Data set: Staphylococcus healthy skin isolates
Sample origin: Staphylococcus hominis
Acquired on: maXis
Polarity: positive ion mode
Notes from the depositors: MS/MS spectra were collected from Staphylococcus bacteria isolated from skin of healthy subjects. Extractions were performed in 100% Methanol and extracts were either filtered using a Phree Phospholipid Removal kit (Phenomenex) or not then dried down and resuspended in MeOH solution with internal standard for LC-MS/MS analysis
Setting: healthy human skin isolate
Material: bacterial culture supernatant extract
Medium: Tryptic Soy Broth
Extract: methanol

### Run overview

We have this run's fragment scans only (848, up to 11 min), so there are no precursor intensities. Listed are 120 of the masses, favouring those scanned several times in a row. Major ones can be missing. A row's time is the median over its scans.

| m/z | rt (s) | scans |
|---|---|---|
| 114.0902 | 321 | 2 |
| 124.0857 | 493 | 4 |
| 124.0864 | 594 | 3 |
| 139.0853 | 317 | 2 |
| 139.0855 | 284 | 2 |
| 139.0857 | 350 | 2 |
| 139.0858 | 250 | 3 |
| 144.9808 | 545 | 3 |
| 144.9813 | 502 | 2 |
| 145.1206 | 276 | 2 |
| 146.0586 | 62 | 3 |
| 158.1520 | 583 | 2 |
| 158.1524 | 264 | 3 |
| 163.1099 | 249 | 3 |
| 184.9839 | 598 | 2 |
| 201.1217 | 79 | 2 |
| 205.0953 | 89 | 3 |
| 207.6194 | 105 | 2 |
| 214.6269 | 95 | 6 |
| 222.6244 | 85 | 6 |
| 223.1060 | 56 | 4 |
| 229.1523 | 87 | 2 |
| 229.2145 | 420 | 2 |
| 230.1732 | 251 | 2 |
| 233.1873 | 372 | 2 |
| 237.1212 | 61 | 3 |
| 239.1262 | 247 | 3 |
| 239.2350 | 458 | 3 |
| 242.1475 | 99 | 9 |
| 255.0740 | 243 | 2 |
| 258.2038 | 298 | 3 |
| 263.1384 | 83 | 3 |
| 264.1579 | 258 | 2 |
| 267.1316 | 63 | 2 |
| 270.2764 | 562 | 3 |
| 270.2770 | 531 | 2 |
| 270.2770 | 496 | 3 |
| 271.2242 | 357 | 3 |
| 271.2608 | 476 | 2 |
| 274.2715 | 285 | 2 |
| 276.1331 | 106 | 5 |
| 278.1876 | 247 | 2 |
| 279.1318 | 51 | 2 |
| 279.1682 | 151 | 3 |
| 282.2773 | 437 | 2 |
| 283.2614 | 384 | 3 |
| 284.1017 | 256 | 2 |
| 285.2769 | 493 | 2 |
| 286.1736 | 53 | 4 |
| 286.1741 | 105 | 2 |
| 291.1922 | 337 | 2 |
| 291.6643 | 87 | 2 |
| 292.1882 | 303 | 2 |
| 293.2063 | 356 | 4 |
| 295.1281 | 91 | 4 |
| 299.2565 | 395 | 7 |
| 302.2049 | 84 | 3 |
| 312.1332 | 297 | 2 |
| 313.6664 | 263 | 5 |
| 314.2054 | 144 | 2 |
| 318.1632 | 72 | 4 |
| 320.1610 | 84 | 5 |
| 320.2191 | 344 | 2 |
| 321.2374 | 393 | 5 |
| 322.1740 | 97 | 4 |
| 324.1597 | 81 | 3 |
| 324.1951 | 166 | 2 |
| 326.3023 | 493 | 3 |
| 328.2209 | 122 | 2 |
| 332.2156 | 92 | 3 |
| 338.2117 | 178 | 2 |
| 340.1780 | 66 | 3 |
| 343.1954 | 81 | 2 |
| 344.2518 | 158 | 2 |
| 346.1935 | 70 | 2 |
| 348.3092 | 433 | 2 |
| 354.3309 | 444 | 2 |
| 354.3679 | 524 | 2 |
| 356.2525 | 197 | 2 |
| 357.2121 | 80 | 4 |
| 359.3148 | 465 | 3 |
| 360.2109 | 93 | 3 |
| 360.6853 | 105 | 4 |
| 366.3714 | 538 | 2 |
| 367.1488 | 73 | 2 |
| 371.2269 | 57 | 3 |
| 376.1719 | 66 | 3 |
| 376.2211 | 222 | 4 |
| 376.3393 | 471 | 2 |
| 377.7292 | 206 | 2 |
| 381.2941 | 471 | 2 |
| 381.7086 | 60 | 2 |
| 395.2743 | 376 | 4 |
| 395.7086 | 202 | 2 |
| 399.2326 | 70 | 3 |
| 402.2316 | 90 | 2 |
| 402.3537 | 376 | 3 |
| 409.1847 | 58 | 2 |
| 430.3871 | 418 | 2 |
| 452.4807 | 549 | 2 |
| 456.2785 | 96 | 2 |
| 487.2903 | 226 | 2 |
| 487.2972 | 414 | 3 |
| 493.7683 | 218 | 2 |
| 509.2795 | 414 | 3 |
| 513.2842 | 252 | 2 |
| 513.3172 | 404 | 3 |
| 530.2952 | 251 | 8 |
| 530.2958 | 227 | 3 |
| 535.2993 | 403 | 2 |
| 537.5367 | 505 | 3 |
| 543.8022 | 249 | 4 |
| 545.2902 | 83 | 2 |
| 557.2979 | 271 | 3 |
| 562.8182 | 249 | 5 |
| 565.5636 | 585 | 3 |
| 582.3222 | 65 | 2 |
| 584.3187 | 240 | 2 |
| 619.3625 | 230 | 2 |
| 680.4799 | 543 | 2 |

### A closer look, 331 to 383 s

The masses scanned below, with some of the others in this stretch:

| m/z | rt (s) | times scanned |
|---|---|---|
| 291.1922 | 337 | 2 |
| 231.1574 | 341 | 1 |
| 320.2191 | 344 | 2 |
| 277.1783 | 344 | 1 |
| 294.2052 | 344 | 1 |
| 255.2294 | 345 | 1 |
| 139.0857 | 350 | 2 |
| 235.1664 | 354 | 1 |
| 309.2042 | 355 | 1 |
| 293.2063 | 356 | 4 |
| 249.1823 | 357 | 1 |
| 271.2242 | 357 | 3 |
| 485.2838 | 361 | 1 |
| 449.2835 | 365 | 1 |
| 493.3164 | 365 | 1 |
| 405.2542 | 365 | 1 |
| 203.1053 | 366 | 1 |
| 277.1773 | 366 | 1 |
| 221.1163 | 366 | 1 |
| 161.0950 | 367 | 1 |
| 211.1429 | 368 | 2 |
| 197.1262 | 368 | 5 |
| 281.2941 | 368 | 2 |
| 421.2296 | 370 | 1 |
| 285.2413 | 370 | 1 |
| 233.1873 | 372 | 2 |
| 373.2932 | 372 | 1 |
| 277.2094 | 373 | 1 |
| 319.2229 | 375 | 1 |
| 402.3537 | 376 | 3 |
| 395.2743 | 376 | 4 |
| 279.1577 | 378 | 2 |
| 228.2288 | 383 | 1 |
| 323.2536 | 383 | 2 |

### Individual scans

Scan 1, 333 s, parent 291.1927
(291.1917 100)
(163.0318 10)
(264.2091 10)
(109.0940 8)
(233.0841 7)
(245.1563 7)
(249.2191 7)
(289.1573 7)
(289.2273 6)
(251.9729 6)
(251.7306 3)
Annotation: Best ion formula, uncertain: C18H27O3+. This scan alone may not settle the call.

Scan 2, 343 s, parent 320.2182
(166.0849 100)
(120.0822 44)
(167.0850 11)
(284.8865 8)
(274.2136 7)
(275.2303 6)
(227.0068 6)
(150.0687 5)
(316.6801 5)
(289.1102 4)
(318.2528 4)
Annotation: Likely Phe-C10:0, CCCCCCCCCC(=O)NC(Cc1ccccc1)C(=O)O (C19H29NO3, [M+H]+). (p = 0.75). Likely class: Carboxylic acids and derivatives.
Candidates for C19H29NO3 [M+H]+, with the chance of each:
- Phe-C10:0, CCCCCCCCCC(=O)NC(Cc1ccccc1)C(=O)O (75%)
- other (25%)
Fragment ions:
- 120.0822 = C8H10N+ phenylalanine immonium
- 166.0849 = C9H12NO2+ (piece *NC(Cc1ccccc1)C(=O)O)
- 167.0850 = C13H11+
- 274.2136 = C18H28NO+ (CH2O2 lost)

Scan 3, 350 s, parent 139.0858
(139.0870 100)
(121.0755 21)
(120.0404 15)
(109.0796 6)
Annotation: The ion is C7H11N2O+. This scan alone may not settle the call.

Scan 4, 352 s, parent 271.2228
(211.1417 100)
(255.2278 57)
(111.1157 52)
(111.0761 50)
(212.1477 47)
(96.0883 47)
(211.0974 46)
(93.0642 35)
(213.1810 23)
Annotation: Best ion formula, uncertain: C16H31O3+. This scan alone may not settle the call.

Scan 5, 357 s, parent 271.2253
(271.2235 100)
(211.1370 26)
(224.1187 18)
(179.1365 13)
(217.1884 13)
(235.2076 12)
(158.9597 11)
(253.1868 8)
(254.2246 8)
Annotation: Best ion formula, uncertain: C16H31O3+. This scan alone may not settle the call.

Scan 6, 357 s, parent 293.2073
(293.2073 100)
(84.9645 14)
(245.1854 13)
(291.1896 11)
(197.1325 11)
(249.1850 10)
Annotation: Best ion formula, uncertain: C18H29O3+. This scan alone may not settle the call.

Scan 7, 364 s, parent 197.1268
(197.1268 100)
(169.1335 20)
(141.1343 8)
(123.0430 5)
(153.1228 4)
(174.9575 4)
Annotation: Best ion formula, uncertain: C10H17N2O2+. (p = 0.67).
Fragment ions:
- 123.0430 = C7H7O2+ (C3H10N2 lost)
- 169.1335 = C9H17N2O+ (CO lost)
- 197.1268 = C10H17N2O2+ precursor

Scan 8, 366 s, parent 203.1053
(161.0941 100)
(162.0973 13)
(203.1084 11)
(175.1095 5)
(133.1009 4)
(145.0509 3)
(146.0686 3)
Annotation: The ion is C13H15O2+. (p = 0.98).
Fragment ions:
- 161.0941 = C11H13O+ (C2H2O lost)
- 175.1095 = C12H15O+ (CO lost)
- 203.1084 = C13H15O2+ precursor

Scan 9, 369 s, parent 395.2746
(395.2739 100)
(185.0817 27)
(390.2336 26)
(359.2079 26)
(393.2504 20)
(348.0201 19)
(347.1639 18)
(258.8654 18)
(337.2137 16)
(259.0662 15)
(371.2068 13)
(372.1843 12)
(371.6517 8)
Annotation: Best ion formula, uncertain: C21H40NaO5+. Another ion of the same compound would help confirm this. Much of the strong signal is not assigned to this ion.

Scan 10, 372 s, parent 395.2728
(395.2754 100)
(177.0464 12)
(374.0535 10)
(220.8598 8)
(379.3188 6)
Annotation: Best ion formula, uncertain: C21H40NaO5+. Another ion of the same compound would help confirm this.

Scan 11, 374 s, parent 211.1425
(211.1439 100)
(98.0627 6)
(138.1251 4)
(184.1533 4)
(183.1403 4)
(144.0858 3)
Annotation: Best ion formula, uncertain: C11H19N2O2+.

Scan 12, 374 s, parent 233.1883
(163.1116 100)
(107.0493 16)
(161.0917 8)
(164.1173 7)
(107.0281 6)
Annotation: Ion C16H25O+, likely [M+H]+ of C16H24O; structure open. (p = 0.79).
Fragment ions:
- 107.0493 = C7H7O+ (C9H18 lost)
- 163.1116 = C11H15O+ (C5H10 lost)

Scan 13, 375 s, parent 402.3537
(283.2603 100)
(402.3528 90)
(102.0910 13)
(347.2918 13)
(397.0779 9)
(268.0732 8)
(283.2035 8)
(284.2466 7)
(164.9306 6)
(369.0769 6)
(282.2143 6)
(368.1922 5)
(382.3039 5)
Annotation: Tentatively 2-hexadecanoyloxyethyl-bis(2-hydroxyethyl)-methylazanium, CCCCCCCCCCCCCCCC(=O)OCC[N+](C)(CCO)CCO or a related isomer (C23H48NO4, [M]+). This scan alone may not settle the call. (p = 0.64).
Fragment ions:
- 102.0910 = C5H12NO+
- 283.2603 = C18H35O2+ (C5H13NO2 lost)
- 402.3528 = C23H48NO4+ precursor

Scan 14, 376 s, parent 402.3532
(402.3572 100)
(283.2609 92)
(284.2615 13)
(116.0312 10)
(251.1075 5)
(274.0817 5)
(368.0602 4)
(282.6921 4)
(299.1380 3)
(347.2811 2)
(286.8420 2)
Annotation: Tentatively 2-hexadecanoyloxyethyl-bis(2-hydroxyethyl)-methylazanium, CCCCCCCCCCCCCCCC(=O)OCC[N+](C)(CCO)CCO or a related isomer (C23H48NO4, [M]+). This scan alone may not settle the call. (p = 0.64).
Fragment ions:
- 283.2609 = C18H35O2+ (C5H13NO2 lost)
- 402.3572 = C23H48NO4+ precursor

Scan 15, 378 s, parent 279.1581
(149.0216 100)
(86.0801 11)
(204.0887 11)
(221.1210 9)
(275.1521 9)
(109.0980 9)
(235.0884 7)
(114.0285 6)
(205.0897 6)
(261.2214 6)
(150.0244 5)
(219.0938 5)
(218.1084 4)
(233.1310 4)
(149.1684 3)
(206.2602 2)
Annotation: Tentatively Dibutyl phthalate, CCCCOC(=O)c1ccccc1C(=O)OCCCC or a related isomer (C16H22O4, [M+H]+). (p = 0.55).
Candidates for C16H22O4 [M+H]+, with the chance of each:
- Dibutyl phthalate, CCCCOC(=O)c1ccccc1C(=O)OCCCC (14%)
- Butyl isobutyl phthalate, CCCCOC(=O)c1ccccc1C(=O)OCC(C)C (8%)
- other (78%)
Fragment ions:
- 149.0216 = C8H5O3+ (C8H18O lost)

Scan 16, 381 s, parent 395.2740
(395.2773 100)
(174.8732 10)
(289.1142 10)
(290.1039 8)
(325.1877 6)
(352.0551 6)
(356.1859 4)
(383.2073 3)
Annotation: Best ion formula, uncertain: C21H40NaO5+. Another ion of the same compound would help confirm this.

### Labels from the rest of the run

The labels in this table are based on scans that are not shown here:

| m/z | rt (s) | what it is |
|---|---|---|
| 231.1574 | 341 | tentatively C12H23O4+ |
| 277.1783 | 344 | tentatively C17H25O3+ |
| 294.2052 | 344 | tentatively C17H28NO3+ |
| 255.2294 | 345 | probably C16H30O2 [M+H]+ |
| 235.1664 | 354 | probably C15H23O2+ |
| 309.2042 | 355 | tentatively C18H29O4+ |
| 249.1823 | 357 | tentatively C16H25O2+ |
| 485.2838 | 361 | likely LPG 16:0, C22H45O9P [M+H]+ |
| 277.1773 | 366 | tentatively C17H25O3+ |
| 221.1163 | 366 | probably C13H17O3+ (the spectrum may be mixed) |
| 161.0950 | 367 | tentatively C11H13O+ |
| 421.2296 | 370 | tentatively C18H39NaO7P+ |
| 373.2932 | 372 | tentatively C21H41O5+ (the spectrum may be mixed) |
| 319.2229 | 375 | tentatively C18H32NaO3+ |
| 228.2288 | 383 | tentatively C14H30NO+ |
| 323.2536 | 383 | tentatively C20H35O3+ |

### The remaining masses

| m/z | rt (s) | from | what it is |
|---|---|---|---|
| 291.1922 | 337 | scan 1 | tentatively C18H27O3+ |
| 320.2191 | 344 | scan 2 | likely Phe-C10:0, C19H29NO3 [M+H]+ |
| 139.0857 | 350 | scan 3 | probably C7H11N2O+ |
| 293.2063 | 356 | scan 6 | tentatively C18H29O3+ |
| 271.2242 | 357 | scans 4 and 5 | tentatively C16H31O3+ |
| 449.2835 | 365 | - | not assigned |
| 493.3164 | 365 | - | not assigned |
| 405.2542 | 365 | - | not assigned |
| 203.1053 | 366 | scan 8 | C13H15O2+ |
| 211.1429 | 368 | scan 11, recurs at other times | tentatively C11H19N2O2+ (perhaps background, or a peak's tail) |
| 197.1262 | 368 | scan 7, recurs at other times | tentatively C10H17N2O2+ (perhaps background, or a peak's tail) |
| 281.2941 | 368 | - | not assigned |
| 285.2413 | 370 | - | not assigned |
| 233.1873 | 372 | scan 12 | probably C16H24O [M+H]+ |
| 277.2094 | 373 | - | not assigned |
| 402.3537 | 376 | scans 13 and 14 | tentatively 2-hexadecanoyloxyethyl-bis(2-hydroxyethyl)-methylazanium or an isomer, C23H48NO4 [M]+, usually a lab contaminant |
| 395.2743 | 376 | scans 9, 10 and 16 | tentatively C21H40NaO5+ (the spectrum may be mixed) |
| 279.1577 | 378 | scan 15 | tentatively Dibutyl phthalate or an isomer, C16H22O4 [M+H]+, usually a lab contaminant |